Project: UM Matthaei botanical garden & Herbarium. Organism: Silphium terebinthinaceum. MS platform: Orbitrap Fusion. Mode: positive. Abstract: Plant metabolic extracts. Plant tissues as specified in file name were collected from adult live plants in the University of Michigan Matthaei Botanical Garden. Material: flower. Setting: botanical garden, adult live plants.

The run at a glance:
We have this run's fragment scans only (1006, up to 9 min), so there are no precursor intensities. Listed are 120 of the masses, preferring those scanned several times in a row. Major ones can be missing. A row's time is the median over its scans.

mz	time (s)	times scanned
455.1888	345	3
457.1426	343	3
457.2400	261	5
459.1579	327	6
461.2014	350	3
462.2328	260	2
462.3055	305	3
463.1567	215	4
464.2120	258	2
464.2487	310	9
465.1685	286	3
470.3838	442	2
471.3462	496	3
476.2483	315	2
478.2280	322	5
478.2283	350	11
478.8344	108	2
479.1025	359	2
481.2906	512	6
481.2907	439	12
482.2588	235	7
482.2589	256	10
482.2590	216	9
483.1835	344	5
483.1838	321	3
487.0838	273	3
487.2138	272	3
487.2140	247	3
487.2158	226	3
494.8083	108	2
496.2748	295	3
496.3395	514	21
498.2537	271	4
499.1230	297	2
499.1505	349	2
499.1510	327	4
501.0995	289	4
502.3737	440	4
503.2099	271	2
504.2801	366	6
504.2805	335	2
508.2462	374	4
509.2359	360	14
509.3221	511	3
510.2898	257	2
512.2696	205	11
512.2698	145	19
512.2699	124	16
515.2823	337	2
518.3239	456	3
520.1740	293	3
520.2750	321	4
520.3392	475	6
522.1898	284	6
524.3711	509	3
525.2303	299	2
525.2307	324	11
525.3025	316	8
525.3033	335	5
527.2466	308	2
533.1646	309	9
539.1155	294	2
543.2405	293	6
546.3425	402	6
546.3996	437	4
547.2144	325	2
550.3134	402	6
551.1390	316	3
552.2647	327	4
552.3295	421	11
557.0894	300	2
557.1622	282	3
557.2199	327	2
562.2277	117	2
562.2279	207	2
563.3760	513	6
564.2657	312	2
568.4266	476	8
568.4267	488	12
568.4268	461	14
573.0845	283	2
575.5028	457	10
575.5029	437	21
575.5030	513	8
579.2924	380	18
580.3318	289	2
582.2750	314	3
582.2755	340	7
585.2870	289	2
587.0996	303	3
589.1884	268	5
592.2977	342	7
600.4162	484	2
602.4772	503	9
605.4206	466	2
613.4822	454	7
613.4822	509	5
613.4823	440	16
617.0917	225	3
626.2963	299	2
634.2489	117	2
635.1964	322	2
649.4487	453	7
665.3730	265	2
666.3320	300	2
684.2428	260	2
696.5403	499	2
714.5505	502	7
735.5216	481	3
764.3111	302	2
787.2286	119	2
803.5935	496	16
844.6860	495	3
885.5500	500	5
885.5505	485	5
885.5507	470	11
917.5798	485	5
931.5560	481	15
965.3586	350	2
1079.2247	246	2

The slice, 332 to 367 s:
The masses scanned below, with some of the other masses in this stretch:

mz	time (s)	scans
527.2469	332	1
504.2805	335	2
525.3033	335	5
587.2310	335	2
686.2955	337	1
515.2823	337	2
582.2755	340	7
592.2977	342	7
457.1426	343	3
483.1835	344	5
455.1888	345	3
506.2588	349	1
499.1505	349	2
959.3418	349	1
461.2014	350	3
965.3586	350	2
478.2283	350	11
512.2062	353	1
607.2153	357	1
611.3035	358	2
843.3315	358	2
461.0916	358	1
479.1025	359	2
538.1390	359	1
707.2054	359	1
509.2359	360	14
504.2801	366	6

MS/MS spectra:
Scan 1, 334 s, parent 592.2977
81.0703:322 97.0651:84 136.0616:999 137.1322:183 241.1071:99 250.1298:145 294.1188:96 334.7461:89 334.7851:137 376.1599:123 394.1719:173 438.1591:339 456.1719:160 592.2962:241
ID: Tentative composition C27H46NO13+. This scan alone may not settle the call.

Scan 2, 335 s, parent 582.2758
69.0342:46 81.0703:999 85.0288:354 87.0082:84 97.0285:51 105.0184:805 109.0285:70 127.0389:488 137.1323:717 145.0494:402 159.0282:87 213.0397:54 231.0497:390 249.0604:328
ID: C25H44NO14+; most likely C25H40O14 as [M+NH4]+. No structure assigned.
Assigned peaks:
249.0604 C9H13O8+
231.0497 C9H11O7+
213.0397 C9H9O6+
159.0282 C6H7O5+
145.0494 C6H9O4+
137.1323 C10H17+
127.0389 C6H7O3+
109.0285 C6H5O2+
105.0184 C3H5O4+
97.0285 C5H5O2+
87.0082 C3H3O3+
85.0288 C4H5O2+
81.0703 C6H9+
69.0342 C4H5O+

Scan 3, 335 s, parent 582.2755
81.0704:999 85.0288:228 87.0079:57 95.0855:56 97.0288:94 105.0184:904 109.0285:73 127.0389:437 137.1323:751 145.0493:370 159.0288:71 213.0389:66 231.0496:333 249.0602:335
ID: C25H44NO14+; most likely C25H40O14 as [M+NH4]+. No structure assigned.
Assigned peaks:
249.0602 C9H13O8+
231.0496 C9H11O7+
213.0389 C9H9O6+
159.0288 C6H7O5+
145.0493 C6H9O4+
137.1323 C10H17+
127.0389 C6H7O3+
109.0285 C6H5O2+
105.0184 C3H5O4+
97.0288 C5H5O2+
95.0855 C7H11+
87.0079 C3H3O3+
85.0288 C4H5O2+
81.0704 C6H9+

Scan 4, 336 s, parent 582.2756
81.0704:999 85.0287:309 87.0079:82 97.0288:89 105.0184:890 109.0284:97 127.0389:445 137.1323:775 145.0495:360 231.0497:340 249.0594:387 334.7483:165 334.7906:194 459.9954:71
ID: C25H44NO14+; most likely C25H40O14 as [M+NH4]+. No structure assigned.
Assigned peaks:
249.0594 C9H13O8+
231.0497 C9H11O7+
145.0495 C6H9O4+
137.1323 C10H17+
127.0389 C6H7O3+
109.0284 C6H5O2+
105.0184 C3H5O4+
97.0288 C5H5O2+
87.0079 C3H3O3+
85.0287 C4H5O2+
81.0704 C6H9+

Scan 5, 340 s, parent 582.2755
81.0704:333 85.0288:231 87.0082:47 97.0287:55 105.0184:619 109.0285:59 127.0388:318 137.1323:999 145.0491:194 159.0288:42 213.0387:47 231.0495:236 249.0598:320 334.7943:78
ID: C25H44NO14+; most likely C25H40O14 as [M+NH4]+. No structure assigned.
Assigned peaks:
249.0598 C9H13O8+
231.0495 C9H11O7+
213.0387 C9H9O6+
159.0288 C6H7O5+
145.0491 C6H9O4+
137.1323 C10H17+
127.0388 C6H7O3+
109.0285 C6H5O2+
105.0184 C3H5O4+
97.0287 C5H5O2+
87.0082 C3H3O3+
85.0288 C4H5O2+
81.0704 C6H9+

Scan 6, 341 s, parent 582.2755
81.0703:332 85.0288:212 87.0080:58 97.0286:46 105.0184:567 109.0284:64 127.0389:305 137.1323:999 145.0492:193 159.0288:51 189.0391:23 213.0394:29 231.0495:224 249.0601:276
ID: C25H44NO14+; most likely C25H40O14 as [M+NH4]+. No structure assigned.
Assigned peaks:
249.0601 C9H13O8+
231.0495 C9H11O7+
159.0288 C6H7O5+
145.0492 C6H9O4+
137.1323 C10H17+
127.0389 C6H7O3+
109.0284 C6H5O2+
105.0184 C3H5O4+
97.0286 C5H5O2+
87.0080 C3H3O3+
85.0288 C4H5O2+
81.0703 C6H9+

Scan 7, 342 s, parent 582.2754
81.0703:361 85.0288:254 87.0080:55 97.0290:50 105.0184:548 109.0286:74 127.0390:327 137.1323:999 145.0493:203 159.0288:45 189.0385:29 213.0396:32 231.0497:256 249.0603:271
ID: C25H44NO14+; most likely C25H40O14 as [M+NH4]+. No structure assigned.
Assigned peaks:
249.0603 C9H13O8+
231.0497 C9H11O7+
159.0288 C6H7O5+
145.0493 C6H9O4+
137.1323 C10H17+
127.0390 C6H7O3+
109.0286 C6H5O2+
105.0184 C3H5O4+
97.0290 C5H5O2+
87.0080 C3H3O3+
85.0288 C4H5O2+
81.0703 C6H9+

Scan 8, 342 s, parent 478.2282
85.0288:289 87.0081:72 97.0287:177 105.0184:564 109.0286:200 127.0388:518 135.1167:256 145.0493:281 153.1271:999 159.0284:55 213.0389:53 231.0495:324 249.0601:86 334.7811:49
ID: C21H36NO11+; most likely C21H32O11 as [M+NH4]+. No structure assigned.
Assigned peaks:
249.0601 C9H13O8+
231.0495 C9H11O7+
213.0389 C9H9O6+
159.0284 C6H7O5+
153.1271 C10H17O+
145.0493 C6H9O4+
135.1167 C10H15+
127.0388 C6H7O3+
109.0286 C6H5O2+
105.0184 C3H5O4+
97.0287 C5H5O2+
87.0081 C3H3O3+
85.0288 C4H5O2+

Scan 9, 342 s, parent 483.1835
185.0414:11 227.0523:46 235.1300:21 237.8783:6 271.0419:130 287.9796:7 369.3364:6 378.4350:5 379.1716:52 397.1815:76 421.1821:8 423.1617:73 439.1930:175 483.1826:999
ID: C21H32NaO11+; most likely C21H32O11 as [M+Na]+. No structure assigned.
Assigned peaks:
483.1826 C21H32NaO11+ (precursor)
439.1930 C20H32NaO9+ (loss of CO2)
423.1617 C19H28NaO9+ (loss of C2H4O2)
421.1821 C20H30NaO8+ (loss of CH2O3)
379.1716 C18H28NaO7+
271.0419 C9H12NaO8+
235.1300 C12H20NaO3+
227.0523 C8H12NaO6+
185.0414 C6H10NaO5+

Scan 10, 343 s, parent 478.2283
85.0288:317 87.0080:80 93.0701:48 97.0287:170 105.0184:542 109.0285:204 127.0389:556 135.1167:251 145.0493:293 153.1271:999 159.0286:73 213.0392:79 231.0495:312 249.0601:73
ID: C21H36NO11+; most likely C21H32O11 as [M+NH4]+. No structure assigned.
Assigned peaks:
249.0601 C9H13O8+
231.0495 C9H11O7+
213.0392 C9H9O6+
159.0286 C6H7O5+
153.1271 C10H17O+
145.0493 C6H9O4+
135.1167 C10H15+
127.0389 C6H7O3+
109.0285 C6H5O2+
105.0184 C3H5O4+
97.0287 C5H5O2+
93.0701 C7H9+
87.0080 C3H3O3+
85.0288 C4H5O2+

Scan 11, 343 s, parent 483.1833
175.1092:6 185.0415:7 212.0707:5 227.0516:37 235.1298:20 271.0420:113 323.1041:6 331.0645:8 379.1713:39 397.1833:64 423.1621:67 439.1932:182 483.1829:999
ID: C21H32NaO11+; most likely C21H32O11 as [M+Na]+. No structure assigned.
Assigned peaks:
483.1829 C21H32NaO11+ (precursor)
439.1932 C20H32NaO9+ (loss of CO2)
423.1621 C19H28NaO9+ (loss of C2H4O2)
397.1833 C18H30NaO8+ (loss of C3H2O3)
331.0645 C11H16NaO10+
271.0420 C9H12NaO8+
235.1298 C12H20NaO3+
227.0516 C8H12NaO6+

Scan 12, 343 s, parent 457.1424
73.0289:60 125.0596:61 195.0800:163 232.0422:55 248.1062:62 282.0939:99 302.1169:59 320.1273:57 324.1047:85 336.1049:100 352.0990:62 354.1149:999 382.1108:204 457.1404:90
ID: Tentative composition C23H25N2O6S+.
Assigned peaks:
457.1404 C23H25N2O6S+ (precursor)
382.1108 C21H20NO4S+ (loss of C2H5NO2)
354.1149 C20H20NO3S+
352.0990 C20H18NO3S+
336.1049 C20H18NO2S+
324.1047 C19H18NO2S+
320.1273 C20H18NO3+
302.1169 C20H16NO2+
282.0939 C17H16NOS+
248.1062 C17H14NO+
232.0422 C12H10NO2S+
125.0596 C7H9O2+
73.0289 C3H5O2+

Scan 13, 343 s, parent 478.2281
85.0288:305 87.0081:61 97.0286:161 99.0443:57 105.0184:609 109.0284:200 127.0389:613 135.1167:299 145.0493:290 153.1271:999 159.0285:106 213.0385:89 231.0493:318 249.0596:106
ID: C21H36NO11+; most likely C21H32O11 as [M+NH4]+. No structure assigned.
Assigned peaks:
249.0596 C9H13O8+
231.0493 C9H11O7+
213.0385 C9H9O6+
159.0285 C6H7O5+
153.1271 C10H17O+
145.0493 C6H9O4+
135.1167 C10H15+
127.0389 C6H7O3+
109.0284 C6H5O2+
105.0184 C3H5O4+
99.0443 C5H7O2+
97.0286 C5H5O2+
87.0081 C3H3O3+
85.0288 C4H5O2+

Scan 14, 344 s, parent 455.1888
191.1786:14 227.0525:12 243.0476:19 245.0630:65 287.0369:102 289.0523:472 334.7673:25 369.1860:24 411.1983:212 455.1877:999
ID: C20H32NaO10+; most likely C20H32O10 as [M+Na]+. No structure assigned.
Assigned peaks:
455.1877 C20H32NaO10+ (precursor)
411.1983 C19H32NaO8+ (loss of CO2)
289.0523 C9H14NaO9+
287.0369 C9H12NaO9+
245.0630 C8H14NaO7+
243.0476 C8H12NaO7+

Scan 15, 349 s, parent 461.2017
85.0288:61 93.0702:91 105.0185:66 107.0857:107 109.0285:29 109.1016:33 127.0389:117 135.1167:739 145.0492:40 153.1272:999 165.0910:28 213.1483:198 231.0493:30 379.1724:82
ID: Elutes with scan 8, and together they fit one molecule, C21H32O11, as [M+NH4]+ there and [M+H]+ here. That would make the ion C21H33O11+.
Assigned peaks:
213.1483 C12H21O3+
153.1272 C10H17O+
145.0492 C6H9O4+
135.1167 C10H15+
127.0389 C6H7O3+
107.0857 C8H11+
105.0185 C3H5O4+
93.0702 C7H9+
85.0288 C4H5O2+

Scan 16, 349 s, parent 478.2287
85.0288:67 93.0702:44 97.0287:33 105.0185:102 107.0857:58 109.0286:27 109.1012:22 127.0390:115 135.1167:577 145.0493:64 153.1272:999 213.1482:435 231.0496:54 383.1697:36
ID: Small ions: 153.1272 C10H17O+, 145.0493 C6H9O4+, 135.1167 C10H15+, 127.0390 C6H7O3+, 107.0857 C8H11+, 105.0185 C3H5O4+, 85.0288 C4H5O2+. Tentative formulas, best first: C21H36NO11+, score 0.39.

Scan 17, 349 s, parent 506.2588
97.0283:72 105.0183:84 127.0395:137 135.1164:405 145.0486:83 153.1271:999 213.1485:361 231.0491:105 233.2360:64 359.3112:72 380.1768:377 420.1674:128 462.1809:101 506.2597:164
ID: C23H40NO11+; most likely C23H36O11 as [M+NH4]+. No structure assigned. This scan alone may not settle the call.
Assigned peaks:
506.2597 C23H40NO11+ (precursor)
231.0491 C9H11O7+
213.1485 C12H21O3+
153.1271 C10H17O+
145.0486 C6H9O4+
135.1164 C10H15+
127.0395 C6H7O3+
105.0183 C3H5O4+
97.0283 C5H5O2+

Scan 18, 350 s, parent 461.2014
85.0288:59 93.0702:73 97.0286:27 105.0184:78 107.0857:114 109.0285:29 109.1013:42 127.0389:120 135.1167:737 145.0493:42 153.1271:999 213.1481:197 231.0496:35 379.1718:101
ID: Appears at about the same time as scan 8, and together they fit one molecule, C21H32O11, as [M+NH4]+ there and [M+H]+ here. So this ion is probably C21H33O11+.
Assigned peaks:
213.1481 C12H21O3+
153.1271 C10H17O+
145.0493 C6H9O4+
135.1167 C10H15+
127.0389 C6H7O3+
109.1013 C8H13+
107.0857 C8H11+
105.0184 C3H5O4+
93.0702 C7H9+
85.0288 C4H5O2+

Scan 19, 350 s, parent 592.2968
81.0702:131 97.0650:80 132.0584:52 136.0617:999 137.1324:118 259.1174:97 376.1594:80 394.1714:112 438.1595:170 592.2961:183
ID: Small ions: 137.1324 C10H17+, 136.0617 C5H6N5+, 97.0650 C6H9O+, 81.0702 C6H9+. Possible markers: 136.0617 (protonated adenine).

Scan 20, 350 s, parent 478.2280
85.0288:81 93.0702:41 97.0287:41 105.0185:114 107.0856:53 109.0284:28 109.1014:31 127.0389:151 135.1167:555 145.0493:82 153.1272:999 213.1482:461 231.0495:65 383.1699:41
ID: Tentative composition C21H36NO11+. This ion alone may not settle the call.
Assigned peaks:
383.1699 C19H27O8+
231.0495 C9H11O7+
213.1482 C12H21O3+
153.1272 C10H17O+
145.0493 C6H9O4+
135.1167 C10H15+
127.0389 C6H7O3+
107.0856 C8H11+
105.0185 C3H5O4+
97.0287 C5H5O2+
93.0702 C7H9+
85.0288 C4H5O2+

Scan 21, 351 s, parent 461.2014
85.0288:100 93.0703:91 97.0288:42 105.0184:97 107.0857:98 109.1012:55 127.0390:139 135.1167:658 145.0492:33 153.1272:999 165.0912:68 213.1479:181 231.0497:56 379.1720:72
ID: Appears at about the same time as scan 8, and together they fit one molecule, C21H32O11, as [M+NH4]+ there and [M+H]+ here. The ion is then C21H33O11+.
Assigned peaks:
231.0497 C9H11O7+
213.1479 C12H21O3+
165.0912 C10H13O2+
153.1272 C10H17O+
135.1167 C10H15+
127.0390 C6H7O3+
109.1012 C8H13+
107.0857 C8H11+
105.0184 C3H5O4+
97.0288 C5H5O2+
93.0703 C7H9+
85.0288 C4H5O2+

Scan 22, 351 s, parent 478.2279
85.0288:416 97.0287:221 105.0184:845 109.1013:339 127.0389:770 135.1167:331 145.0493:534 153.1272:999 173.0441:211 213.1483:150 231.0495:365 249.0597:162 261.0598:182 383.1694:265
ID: C21H36NO11+; most likely C21H32O11 as [M+NH4]+. No structure assigned.
Assigned peaks:
383.1694 C19H27O8+
261.0598 C10H13O8+
249.0597 C9H13O8+
231.0495 C9H11O7+
213.1483 C12H21O3+
173.0441 C7H9O5+
153.1272 C10H17O+
145.0493 C6H9O4+
135.1167 C10H15+
127.0389 C6H7O3+
109.1013 C8H13+
105.0184 C3H5O4+
97.0287 C5H5O2+
85.0288 C4H5O2+

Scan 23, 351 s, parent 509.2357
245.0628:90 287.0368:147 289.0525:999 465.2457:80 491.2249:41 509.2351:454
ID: C24H38NaO10+; most likely C24H38O10 as [M+Na]+. No structure assigned.
Assigned peaks:
509.2351 C24H38NaO10+ (precursor)
491.2249 C24H36NaO9+ (loss of H2O)
465.2457 C23H38NaO8+ (loss of CO2)
289.0525 C9H14NaO9+
287.0368 C9H12NaO9+
245.0628 C8H14NaO7+

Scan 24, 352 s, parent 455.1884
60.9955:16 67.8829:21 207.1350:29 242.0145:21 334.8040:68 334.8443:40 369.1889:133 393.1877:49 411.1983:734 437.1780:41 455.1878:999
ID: C20H32NaO10+; most likely C20H32O10 as [M+Na]+. No structure assigned.
Assigned peaks:
455.1878 C20H32NaO10+ (precursor)
437.1780 C20H30NaO9+ (loss of H2O)
411.1983 C19H32NaO8+ (loss of CO2)
393.1877 C19H30NaO7+ (loss of CH2O3)
369.1889 C17H30NaO7+ (loss of C3H2O3)

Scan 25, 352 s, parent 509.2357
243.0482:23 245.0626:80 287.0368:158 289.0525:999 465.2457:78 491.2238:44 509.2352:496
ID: C24H38NaO10+; most likely C24H38O10 as [M+Na]+. No structure assigned.
Assigned peaks:
509.2352 C24H38NaO10+ (precursor)
491.2238 C24H36NaO9+ (loss of H2O)
465.2457 C23H38NaO8+ (loss of CO2)
289.0525 C9H14NaO9+
287.0368 C9H12NaO9+
245.0626 C8H14NaO7+

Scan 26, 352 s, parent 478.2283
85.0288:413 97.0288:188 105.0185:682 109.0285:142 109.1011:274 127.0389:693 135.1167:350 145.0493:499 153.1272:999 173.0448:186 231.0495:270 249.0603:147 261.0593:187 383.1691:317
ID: C21H36NO11+; most likely C21H32O11 as [M+NH4]+. No structure assigned.
Assigned peaks:
383.1691 C19H27O8+
249.0603 C9H13O8+
231.0495 C9H11O7+
173.0448 C7H9O5+
153.1272 C10H17O+
145.0493 C6H9O4+
135.1167 C10H15+
127.0389 C6H7O3+
109.1011 C8H13+
109.0285 C6H5O2+
105.0185 C3H5O4+
97.0288 C5H5O2+
85.0288 C4H5O2+

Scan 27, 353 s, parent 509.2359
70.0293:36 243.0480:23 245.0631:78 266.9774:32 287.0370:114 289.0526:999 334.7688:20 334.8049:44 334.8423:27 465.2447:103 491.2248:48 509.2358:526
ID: C24H38NaO10+; most likely C24H38O10 as [M+Na]+. No structure assigned.
Assigned peaks:
509.2358 C24H38NaO10+ (precursor)
491.2248 C24H36NaO9+ (loss of H2O)
465.2447 C23H38NaO8+ (loss of CO2)
289.0526 C9H14NaO9+
287.0370 C9H12NaO9+
245.0631 C8H14NaO7+

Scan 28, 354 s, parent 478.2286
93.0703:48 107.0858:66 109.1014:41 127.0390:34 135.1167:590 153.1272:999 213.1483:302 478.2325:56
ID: C21H36NO11+; most likely C21H32O11 as [M+NH4]+. No structure assigned. This scan alone may not settle the call.
Assigned peaks:
478.2325 C21H36NO11+ (precursor)
213.1483 C12H21O3+
153.1272 C10H17O+
135.1167 C10H15+
109.1014 C8H13+
107.0858 C8H11+
93.0703 C7H9+

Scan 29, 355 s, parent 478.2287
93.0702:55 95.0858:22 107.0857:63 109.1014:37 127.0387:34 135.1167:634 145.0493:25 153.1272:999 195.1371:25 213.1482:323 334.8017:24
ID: C21H36NO11+; most likely C21H32O11 as [M+NH4]+. No structure assigned. This scan alone may not settle the call.
Assigned peaks:
213.1482 C12H21O3+
153.1272 C10H17O+
135.1167 C10H15+
107.0857 C8H11+
93.0702 C7H9+

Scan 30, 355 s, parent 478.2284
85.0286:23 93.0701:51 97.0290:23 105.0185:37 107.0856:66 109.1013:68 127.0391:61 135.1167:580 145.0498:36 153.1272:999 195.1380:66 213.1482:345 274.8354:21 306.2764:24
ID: C21H36NO11+; most likely C21H32O11 as [M+NH4]+. No structure assigned. This scan alone may not settle the call.
Assigned peaks:
213.1482 C12H21O3+
195.1380 C12H19O2+
153.1272 C10H17O+
135.1167 C10H15+
127.0391 C6H7O3+
109.1013 C8H13+
107.0856 C8H11+
93.0701 C7H9+

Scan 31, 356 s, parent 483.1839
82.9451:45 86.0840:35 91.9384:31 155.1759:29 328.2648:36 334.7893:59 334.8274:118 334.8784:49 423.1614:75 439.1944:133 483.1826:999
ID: Tentative composition C21H32NaO11+. This scan alone may not settle the call.

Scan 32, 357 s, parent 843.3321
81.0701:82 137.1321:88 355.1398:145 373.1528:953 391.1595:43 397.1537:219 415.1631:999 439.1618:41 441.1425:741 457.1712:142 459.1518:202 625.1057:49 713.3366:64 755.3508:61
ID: Small ions: 137.1321 C10H17+, 81.0701 C6H9+.

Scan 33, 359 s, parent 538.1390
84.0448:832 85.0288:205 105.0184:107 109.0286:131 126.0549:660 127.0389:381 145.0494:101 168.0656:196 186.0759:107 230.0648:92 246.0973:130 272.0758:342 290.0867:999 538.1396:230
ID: Tentative composition C20H28NO16+.
Assigned peaks:
538.1396 C20H28NO16+ (precursor)
290.0867 C11H16NO8+
272.0758 C11H14NO7+
246.0973 C10H16NO6+
186.0759 C8H12NO4+
168.0656 C8H10NO3+
145.0494 C6H9O4+
127.0389 C6H7O3+
126.0549 C6H8NO2+
109.0286 C6H5O2+
105.0184 C3H5O4+
85.0288 C4H5O2+
84.0448 C4H6NO+

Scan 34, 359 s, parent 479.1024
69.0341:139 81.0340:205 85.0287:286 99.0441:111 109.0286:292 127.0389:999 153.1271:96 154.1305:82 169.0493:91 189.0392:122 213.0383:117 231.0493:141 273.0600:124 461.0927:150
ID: Tentative composition C18H23O15+.
Assigned peaks:
461.0927 C18H21O14+ (loss of H2O)
273.0600 C11H13O8+
231.0493 C9H11O7+
213.0383 C9H9O6+
189.0392 C7H9O6+
169.0493 C8H9O4+
153.1271 C10H17O+
127.0389 C6H7O3+
109.0286 C6H5O2+
99.0441 C5H7O2+
85.0287 C4H5O2+
81.0340 C5H5O+
69.0341 C4H5O+

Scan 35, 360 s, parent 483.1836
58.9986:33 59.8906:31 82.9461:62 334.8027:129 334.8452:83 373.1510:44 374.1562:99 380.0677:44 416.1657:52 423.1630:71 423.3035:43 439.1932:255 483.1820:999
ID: C21H32NaO11+; most likely C21H32O11 as [M+Na]+. No structure assigned. This scan alone may not settle the call.
Assigned peaks:
483.1820 C21H32NaO11+ (precursor)
439.1932 C20H32NaO9+ (loss of CO2)
423.1630 C19H28NaO9+ (loss of C2H4O2)
374.1562 C17H26O9+•

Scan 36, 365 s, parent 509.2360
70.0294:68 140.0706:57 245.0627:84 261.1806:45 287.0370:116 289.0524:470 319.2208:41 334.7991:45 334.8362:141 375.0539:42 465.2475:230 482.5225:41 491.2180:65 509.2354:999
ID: C24H38NaO10+; most likely C24H38O10 as [M+Na]+. No structure assigned. This scan alone may not settle the call.
Assigned peaks:
509.2354 C24H38NaO10+ (precursor)
289.0524 C9H14NaO9+
287.0370 C9H12NaO9+
245.0627 C8H14NaO7+

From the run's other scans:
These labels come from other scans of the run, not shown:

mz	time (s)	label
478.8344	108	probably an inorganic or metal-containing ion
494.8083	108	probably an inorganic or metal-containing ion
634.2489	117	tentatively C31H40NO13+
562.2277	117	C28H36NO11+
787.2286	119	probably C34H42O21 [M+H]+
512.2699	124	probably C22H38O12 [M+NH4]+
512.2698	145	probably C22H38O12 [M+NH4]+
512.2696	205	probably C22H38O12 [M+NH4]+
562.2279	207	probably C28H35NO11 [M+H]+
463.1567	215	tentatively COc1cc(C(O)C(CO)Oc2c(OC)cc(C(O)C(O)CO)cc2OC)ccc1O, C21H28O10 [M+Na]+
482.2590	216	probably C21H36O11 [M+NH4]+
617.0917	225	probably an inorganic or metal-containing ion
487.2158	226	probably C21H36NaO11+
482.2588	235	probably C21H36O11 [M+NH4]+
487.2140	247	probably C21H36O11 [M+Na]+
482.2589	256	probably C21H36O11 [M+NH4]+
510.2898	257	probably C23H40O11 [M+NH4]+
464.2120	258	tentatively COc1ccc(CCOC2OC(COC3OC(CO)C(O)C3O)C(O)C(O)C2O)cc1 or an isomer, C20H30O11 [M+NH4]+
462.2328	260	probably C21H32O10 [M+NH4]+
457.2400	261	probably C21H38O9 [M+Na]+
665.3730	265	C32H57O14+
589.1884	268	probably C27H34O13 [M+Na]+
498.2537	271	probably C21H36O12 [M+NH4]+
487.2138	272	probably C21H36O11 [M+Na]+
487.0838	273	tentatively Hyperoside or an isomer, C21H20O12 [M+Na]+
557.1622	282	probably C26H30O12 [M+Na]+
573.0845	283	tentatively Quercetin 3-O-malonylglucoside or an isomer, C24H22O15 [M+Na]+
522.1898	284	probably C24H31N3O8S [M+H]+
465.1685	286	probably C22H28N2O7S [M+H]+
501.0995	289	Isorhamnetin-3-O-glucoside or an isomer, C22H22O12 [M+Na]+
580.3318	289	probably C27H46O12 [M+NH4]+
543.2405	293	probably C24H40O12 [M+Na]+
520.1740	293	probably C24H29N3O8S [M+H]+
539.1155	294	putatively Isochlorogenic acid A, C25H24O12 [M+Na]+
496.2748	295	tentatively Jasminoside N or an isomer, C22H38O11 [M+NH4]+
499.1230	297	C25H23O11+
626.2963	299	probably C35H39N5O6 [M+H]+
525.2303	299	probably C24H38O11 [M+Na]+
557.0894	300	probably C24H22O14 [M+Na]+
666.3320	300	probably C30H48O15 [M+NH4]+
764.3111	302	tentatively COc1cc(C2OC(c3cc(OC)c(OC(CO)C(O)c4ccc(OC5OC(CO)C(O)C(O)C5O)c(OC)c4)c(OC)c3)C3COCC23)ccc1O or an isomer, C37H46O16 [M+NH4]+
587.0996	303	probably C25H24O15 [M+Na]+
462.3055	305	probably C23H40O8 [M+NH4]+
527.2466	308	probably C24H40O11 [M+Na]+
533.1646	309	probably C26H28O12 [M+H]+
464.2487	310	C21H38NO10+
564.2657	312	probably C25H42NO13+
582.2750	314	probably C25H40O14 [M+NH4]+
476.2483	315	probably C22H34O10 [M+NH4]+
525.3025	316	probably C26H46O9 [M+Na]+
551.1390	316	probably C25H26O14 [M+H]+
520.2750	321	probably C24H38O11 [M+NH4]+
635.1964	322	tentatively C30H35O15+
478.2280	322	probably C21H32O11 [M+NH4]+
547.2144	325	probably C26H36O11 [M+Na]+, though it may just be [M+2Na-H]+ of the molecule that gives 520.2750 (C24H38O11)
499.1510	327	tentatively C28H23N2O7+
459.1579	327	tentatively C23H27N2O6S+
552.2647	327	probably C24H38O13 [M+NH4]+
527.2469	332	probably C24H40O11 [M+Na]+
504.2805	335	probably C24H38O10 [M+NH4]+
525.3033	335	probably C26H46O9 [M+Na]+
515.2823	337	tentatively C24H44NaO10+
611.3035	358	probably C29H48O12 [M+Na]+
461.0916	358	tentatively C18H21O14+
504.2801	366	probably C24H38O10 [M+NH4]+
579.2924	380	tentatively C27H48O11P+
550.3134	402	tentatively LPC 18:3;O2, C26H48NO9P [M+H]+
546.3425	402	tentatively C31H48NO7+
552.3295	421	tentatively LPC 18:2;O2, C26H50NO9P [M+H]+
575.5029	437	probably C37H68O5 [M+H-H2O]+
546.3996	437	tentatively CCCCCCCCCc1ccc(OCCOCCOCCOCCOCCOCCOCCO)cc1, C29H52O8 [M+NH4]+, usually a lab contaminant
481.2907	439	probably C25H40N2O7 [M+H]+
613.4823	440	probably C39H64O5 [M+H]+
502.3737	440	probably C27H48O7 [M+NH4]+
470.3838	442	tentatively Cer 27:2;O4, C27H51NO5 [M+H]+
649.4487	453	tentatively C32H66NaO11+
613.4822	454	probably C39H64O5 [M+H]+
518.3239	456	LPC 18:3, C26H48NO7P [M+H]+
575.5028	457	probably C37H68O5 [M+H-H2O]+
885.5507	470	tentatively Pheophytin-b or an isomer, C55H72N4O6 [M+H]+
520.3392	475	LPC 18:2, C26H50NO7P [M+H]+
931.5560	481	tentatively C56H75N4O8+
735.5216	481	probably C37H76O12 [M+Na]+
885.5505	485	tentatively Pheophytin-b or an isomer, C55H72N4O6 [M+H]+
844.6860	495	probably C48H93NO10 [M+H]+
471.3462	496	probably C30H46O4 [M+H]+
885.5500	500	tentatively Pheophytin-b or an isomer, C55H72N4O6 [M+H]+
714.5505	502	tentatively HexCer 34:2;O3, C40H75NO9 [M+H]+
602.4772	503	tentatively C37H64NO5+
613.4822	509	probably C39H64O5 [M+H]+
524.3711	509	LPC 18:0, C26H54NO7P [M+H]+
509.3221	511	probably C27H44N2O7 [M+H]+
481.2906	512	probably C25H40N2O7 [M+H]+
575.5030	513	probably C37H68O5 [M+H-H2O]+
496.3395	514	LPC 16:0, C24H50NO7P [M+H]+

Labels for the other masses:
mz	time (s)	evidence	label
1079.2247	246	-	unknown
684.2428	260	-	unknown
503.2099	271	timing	probably [M+Na]+ of the molecule that gives 498.2537 (C21H36O12)
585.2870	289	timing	probably [M+Na]+ of the molecule that gives 580.3318 (C27H46O12)
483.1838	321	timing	probably [M+Na]+ of the molecule that gives 478.2280 (C21H32O11)
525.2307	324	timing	probably [M+Na]+ of the molecule that gives 520.2750 (C24H38O11)
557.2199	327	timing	probably [M+Na]+ of the molecule that gives 552.2647 (C24H38O13)
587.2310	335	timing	probably [M+Na]+ of the molecule that gives 582.2755 (C25H40O14)
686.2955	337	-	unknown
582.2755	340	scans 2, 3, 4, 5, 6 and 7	probably C25H40O14 [M+NH4]+
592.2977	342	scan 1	tentatively C27H46NO13+
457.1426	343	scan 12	tentatively C23H25N2O6S+
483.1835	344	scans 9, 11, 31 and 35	probably C21H32O11 [M+Na]+
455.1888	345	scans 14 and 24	probably C20H32O10 [M+Na]+
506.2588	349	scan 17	probably C23H36O11 [M+NH4]+
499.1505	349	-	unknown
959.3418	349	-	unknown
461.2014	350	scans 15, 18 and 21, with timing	probably [M+H]+ of the molecule that gives 478.2283 (C21H32O11)
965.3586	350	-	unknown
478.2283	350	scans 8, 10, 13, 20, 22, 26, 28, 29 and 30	probably C21H32O11 [M+NH4]+
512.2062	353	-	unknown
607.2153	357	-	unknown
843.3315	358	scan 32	unknown
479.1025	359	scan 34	tentatively C18H23O15+
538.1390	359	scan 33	tentatively C20H28NO16+
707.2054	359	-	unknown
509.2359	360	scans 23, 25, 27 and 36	probably C24H38O10 [M+Na]+
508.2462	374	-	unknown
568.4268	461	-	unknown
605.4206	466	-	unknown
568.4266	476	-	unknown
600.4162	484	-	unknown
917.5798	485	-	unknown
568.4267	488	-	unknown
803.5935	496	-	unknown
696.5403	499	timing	probably [M+H-H2O]+ of the molecule that gives 714.5505 (tentatively HexCer 34:2;O3)
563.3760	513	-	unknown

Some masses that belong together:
- At 271 s, 2 masses probably come from one molecule, C21H36O12: 498.2537 [M+NH4]+ and 503.2099 [M+Na]+.
- At 289 s, 2 masses probably come from one molecule, C27H46O12: 580.3318 [M+NH4]+ and 585.2870 [M+Na]+.
- At 321 s, 2 masses probably come from one molecule, C24H38O11: 520.2750 [M+NH4]+ and 525.2307 [M+Na]+.
- At 322 s, 2 masses probably come from one molecule, C21H32O11: 478.2280 [M+NH4]+ and 483.1838 [M+Na]+.
- At 327 s, 2 masses probably come from one molecule, C24H38O13: 552.2647 [M+NH4]+ and 557.2199 [M+Na]+.
- At 340 s, 2 masses probably come from one molecule, C25H40O14: 582.2755 [M+NH4]+ and 587.2310 [M+Na]+.
- At 350 s, 2 masses probably come from one molecule, C21H32O11: 478.2283 [M+NH4]+ and 461.2014 [M+H]+.
- At 502 s, 2 masses probably come from one molecule, tentatively HexCer 34:2;O3 (C40H75NO9): 714.5505 [M+H]+ and 696.5403 [M+H-H2O]+.